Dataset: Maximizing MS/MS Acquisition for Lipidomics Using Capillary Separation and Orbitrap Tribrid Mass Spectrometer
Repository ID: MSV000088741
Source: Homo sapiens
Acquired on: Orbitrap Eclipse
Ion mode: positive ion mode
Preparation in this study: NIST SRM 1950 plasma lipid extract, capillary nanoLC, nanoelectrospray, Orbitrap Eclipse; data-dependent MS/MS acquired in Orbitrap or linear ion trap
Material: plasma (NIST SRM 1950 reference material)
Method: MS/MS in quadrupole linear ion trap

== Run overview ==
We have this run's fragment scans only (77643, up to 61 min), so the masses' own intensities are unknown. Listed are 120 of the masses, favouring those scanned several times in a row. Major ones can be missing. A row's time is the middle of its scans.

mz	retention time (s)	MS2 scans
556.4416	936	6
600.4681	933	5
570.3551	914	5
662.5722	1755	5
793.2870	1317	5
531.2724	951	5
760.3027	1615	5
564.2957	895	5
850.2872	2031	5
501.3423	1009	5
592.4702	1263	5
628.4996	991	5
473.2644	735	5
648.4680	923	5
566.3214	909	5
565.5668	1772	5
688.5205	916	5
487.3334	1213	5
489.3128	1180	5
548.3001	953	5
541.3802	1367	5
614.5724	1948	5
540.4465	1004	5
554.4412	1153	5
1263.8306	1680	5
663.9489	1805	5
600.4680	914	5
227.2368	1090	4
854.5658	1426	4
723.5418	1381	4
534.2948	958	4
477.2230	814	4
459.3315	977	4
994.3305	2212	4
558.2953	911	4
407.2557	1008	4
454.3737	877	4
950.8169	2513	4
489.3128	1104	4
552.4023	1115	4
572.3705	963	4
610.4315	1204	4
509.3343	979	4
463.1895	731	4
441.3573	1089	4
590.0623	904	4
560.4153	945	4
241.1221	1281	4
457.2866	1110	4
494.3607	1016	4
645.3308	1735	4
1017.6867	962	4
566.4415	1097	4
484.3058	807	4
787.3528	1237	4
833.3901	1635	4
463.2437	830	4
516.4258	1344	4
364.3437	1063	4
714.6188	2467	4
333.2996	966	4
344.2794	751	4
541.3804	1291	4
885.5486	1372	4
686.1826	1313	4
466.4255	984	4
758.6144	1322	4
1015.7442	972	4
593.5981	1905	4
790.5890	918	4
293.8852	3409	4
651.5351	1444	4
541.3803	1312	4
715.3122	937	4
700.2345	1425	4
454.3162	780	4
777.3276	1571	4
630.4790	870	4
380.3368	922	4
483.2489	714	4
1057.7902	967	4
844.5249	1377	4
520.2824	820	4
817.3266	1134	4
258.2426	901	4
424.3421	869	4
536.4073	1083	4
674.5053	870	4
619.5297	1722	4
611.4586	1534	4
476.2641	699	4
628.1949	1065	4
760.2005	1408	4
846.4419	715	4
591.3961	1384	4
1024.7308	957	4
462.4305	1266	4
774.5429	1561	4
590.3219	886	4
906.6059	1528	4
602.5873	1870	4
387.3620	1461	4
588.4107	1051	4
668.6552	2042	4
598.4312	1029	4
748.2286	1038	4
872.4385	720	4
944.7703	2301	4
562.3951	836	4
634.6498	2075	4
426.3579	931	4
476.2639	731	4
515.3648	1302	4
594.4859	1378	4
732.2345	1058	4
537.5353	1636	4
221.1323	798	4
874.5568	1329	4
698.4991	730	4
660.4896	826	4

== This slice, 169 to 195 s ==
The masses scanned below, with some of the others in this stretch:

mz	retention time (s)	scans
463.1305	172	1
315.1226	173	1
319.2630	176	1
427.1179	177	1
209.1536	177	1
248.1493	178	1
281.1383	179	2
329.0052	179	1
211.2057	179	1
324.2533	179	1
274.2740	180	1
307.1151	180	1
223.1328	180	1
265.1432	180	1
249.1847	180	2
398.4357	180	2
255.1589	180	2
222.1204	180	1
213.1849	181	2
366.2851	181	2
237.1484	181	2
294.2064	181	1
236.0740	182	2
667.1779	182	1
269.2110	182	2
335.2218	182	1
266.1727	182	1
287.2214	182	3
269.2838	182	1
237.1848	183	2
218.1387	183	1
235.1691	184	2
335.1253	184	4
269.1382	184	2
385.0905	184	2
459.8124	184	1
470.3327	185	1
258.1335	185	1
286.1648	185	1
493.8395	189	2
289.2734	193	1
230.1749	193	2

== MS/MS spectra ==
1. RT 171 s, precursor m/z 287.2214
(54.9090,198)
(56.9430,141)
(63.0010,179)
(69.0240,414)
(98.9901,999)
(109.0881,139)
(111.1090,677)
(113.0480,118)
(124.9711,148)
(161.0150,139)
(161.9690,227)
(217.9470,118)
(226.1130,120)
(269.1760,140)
Ion formula probably C16H31O4+. Much of the strong signal is not assigned to this ion.

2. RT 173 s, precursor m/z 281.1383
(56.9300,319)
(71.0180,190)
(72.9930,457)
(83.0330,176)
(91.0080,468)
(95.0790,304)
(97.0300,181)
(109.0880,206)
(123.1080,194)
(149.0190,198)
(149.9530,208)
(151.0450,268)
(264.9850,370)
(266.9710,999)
Ion formula probably C15H21O5+. Much of the strong signal is not assigned to this ion.

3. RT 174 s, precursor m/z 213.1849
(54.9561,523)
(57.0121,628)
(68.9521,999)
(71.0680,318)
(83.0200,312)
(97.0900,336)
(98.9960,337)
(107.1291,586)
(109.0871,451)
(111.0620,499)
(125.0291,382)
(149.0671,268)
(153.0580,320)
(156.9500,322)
Ion formula probably C13H25O2+. Much of the strong signal is not assigned to this ion.

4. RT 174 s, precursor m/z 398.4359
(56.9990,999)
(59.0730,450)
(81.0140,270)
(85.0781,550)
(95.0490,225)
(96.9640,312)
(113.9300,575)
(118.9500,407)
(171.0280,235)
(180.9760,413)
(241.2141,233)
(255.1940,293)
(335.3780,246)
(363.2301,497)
No confident formula. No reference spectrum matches.

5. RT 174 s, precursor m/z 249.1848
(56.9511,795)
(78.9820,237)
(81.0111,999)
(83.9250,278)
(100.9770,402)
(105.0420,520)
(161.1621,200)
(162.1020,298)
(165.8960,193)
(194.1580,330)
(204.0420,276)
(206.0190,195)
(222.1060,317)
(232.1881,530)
No confident formula. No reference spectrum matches.

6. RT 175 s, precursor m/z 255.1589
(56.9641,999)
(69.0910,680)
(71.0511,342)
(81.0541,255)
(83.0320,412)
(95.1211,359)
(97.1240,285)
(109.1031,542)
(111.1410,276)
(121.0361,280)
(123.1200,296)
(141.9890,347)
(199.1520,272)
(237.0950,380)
Ion formula probably C14H23O4+. This ion alone may not settle the call. Much of the strong signal is not assigned to this ion.

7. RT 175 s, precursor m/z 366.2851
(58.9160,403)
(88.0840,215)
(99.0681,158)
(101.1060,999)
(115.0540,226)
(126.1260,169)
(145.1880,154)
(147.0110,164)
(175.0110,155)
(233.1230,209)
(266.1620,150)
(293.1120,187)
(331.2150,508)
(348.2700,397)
No confident formula. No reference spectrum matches.

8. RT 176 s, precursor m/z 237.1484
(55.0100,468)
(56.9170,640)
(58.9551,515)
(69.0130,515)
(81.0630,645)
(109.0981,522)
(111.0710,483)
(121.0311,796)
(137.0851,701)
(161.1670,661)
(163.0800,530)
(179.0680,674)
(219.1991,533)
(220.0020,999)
Ion formula probably C14H21O3+. Much of the strong signal is not assigned to this ion.

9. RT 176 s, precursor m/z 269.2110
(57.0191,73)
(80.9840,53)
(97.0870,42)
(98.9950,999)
Ion formula probably C16H29O3+. This ion alone may not settle the call. Much of the strong signal is not assigned to this ion.

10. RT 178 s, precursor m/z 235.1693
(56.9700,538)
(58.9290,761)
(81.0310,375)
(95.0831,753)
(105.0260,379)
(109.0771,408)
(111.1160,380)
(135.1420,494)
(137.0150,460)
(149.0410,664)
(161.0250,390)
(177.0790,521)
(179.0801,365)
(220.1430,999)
Ion formula probably C15H23O2+. Much of the strong signal is not assigned to this ion.

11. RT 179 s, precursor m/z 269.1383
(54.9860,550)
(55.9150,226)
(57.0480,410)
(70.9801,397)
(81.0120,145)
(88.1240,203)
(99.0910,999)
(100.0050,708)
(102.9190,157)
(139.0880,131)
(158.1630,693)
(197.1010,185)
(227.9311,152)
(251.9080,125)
Ion formula probably C14H21O5+. This ion alone may not settle the call. Much of the strong signal is not assigned to this ion.

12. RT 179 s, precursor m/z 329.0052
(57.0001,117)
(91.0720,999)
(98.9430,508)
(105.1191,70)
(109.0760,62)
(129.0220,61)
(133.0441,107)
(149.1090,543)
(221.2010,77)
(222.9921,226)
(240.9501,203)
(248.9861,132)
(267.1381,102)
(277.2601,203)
No confident formula. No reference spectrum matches.

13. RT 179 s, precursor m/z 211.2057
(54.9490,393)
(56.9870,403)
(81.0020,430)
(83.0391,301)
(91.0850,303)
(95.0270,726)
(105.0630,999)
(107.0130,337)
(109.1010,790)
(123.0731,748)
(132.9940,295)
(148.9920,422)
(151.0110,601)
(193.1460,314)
Ion formula probably C14H27O+. Much of the strong signal is not assigned to this ion.

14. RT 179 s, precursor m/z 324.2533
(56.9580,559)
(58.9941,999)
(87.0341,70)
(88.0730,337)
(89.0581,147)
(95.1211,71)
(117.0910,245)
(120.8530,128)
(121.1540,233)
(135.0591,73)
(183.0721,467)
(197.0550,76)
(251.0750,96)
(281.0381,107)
Ion formula probably C19H34NO3+. Much of the strong signal is not assigned to this ion.

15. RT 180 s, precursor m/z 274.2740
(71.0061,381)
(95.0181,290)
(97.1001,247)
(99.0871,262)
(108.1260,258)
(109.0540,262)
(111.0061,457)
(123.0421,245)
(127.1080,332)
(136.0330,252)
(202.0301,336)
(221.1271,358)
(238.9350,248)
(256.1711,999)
Ion formula probably C16H36NO2+.

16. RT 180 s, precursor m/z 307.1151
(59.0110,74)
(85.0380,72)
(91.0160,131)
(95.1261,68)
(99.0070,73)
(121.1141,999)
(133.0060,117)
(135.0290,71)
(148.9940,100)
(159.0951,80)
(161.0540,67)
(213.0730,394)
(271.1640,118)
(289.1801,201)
Ion formula probably C14H20NaO6+. This ion alone may not settle the call.

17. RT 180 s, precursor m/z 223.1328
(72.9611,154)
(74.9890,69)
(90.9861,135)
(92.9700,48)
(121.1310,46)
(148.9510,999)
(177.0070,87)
Ion formula probably C13H19O3+. This spectrum alone may not be enough to confirm it. Much of the strong signal is not assigned to this ion.

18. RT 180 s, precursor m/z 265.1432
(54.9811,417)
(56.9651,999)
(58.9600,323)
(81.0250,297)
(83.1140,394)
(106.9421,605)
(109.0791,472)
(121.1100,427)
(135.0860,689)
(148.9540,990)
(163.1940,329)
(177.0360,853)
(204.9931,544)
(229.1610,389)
Ion formula probably C15H21O4+. Much of the strong signal is not assigned to this ion.

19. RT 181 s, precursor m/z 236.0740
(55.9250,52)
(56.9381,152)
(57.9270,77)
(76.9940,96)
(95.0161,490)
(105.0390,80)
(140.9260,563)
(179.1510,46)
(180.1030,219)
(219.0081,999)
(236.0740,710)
Composition C12H14NO2S+; not identified further. A better scan would help confirm this. Much of the strong signal is not assigned to this ion.

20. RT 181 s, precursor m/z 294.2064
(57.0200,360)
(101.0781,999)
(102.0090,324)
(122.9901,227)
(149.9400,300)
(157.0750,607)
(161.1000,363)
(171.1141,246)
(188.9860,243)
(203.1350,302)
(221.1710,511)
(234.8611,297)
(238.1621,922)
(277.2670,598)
Ion formula probably C17H28NO3+. Much of the strong signal is not assigned to this ion.

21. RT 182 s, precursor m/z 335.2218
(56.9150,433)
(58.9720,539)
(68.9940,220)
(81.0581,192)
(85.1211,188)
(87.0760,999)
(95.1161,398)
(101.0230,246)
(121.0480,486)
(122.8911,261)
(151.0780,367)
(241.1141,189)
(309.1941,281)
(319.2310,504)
Ion formula probably C20H31O4+. Much of the strong signal is not assigned to this ion.

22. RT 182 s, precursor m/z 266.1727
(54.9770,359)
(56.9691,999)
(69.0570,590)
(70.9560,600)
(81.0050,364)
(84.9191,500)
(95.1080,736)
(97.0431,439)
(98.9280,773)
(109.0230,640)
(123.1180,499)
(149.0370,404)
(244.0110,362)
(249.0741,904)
Ion formula probably C13H25NNaO3+. This ion alone may not settle the call. Much of the strong signal is not assigned to this ion.

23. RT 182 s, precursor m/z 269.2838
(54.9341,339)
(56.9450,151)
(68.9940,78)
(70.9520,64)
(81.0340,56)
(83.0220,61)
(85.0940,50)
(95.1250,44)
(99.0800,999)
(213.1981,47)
Ion formula probably C18H37O+.
Peak assignments:
- 99.0800 = C6H11O+

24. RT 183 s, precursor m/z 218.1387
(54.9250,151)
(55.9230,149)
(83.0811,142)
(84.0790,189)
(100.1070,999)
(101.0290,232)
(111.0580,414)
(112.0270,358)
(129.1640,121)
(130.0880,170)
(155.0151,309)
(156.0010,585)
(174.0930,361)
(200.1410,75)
Ion formula probably C10H20NO4+. Much of the strong signal is not assigned to this ion.

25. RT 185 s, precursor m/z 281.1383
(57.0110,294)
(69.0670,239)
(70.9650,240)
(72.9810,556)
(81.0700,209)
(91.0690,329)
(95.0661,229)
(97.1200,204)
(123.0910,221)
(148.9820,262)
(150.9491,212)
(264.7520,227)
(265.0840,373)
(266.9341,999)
No confident formula. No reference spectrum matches.

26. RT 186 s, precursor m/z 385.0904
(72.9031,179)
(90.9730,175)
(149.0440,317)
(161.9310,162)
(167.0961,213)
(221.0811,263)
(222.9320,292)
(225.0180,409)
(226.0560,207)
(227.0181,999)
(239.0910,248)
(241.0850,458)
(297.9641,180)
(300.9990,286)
Likely siloxane background ion. A better scan would help confirm this.

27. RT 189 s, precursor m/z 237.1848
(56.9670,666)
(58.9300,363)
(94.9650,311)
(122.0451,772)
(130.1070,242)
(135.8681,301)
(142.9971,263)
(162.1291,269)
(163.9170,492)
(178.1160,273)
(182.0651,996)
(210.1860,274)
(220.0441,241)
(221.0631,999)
Ion formula probably C15H25O2+. Much of the strong signal is not assigned to this ion.

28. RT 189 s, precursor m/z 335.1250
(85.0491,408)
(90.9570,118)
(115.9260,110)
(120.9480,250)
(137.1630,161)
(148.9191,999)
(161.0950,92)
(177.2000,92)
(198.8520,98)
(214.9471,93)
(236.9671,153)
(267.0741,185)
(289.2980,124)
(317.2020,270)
No confident formula. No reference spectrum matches.

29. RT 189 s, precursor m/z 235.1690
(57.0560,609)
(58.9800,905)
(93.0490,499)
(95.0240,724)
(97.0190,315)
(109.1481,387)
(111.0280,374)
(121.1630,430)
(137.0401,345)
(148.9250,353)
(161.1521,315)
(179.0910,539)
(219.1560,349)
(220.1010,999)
Ion formula probably C15H23O2+. A better scan would help confirm this. Much of the strong signal is not assigned to this ion.

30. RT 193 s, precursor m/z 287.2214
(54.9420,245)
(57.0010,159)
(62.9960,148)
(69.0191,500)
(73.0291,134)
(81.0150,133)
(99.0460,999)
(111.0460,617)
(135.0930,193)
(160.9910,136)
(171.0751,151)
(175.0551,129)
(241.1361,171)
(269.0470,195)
Ion formula probably C16H31O4+. Much of the strong signal is not assigned to this ion.

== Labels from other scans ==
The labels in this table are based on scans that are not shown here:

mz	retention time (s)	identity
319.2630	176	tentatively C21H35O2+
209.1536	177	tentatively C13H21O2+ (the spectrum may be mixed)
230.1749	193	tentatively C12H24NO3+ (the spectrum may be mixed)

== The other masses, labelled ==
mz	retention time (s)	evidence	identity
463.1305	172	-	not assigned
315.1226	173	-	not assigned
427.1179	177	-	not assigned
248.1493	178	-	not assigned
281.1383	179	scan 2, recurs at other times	tentatively C15H21O5+ (the spectrum may be mixed) (perhaps background, or a peak's tail)
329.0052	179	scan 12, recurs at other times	not assigned (perhaps background, or a peak's tail)
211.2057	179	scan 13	tentatively C14H27O+ (the spectrum may be mixed)
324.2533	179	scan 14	tentatively C19H34NO3+ (the spectrum may be mixed)
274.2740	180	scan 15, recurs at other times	tentatively C16H36NO2+ (perhaps background, or a peak's tail)
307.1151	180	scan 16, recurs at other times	tentatively C14H20NaO6+ (perhaps background, or a peak's tail)
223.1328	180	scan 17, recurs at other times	tentatively C13H19O3+ (the spectrum may be mixed) (perhaps background, or a peak's tail)
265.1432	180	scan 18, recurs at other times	tentatively C15H21O4+ (the spectrum may be mixed) (perhaps background, or a peak's tail)
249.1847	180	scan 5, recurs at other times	not assigned (perhaps background, or a peak's tail)
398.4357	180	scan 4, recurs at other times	not assigned (perhaps background, or a peak's tail)
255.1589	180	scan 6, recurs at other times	tentatively C14H23O4+ (the spectrum may be mixed) (perhaps background, or a peak's tail)
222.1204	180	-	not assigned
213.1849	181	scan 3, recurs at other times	tentatively C13H25O2+ (the spectrum may be mixed) (perhaps background, or a peak's tail)
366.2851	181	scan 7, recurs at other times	not assigned (perhaps background, or a peak's tail)
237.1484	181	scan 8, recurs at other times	tentatively C14H21O3+ (the spectrum may be mixed) (perhaps background, or a peak's tail)
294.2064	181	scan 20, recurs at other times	tentatively C17H28NO3+ (the spectrum may be mixed) (perhaps background, or a peak's tail)
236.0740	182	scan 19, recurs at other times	probably C12H14NO2S+ (the spectrum may be mixed) (perhaps background, or a peak's tail)
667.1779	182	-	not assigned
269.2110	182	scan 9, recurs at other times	tentatively C16H29O3+ (the spectrum may be mixed) (perhaps background, or a peak's tail)
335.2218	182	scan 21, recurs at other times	tentatively C20H31O4+ (the spectrum may be mixed) (perhaps background, or a peak's tail)
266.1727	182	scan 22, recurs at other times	tentatively C13H25NNaO3+ (the spectrum may be mixed) (perhaps background, or a peak's tail)
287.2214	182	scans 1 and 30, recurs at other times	tentatively C16H31O4+ (the spectrum may be mixed) (perhaps background, or a peak's tail)
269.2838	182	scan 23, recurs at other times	tentatively C18H37O+ (perhaps background, or a peak's tail)
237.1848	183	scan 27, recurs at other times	tentatively C15H25O2+ (the spectrum may be mixed) (perhaps background, or a peak's tail)
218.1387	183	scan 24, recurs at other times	tentatively C10H20NO4+ (the spectrum may be mixed) (perhaps background, or a peak's tail)
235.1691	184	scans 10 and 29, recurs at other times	tentatively C15H23O2+ (the spectrum may be mixed) (perhaps background, or a peak's tail)
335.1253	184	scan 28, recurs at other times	not assigned (perhaps background, or a peak's tail)
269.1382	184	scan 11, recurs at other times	tentatively C14H21O5+ (the spectrum may be mixed) (perhaps background, or a peak's tail)
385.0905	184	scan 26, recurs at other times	probably a siloxane background ion (perhaps background, or a peak's tail)
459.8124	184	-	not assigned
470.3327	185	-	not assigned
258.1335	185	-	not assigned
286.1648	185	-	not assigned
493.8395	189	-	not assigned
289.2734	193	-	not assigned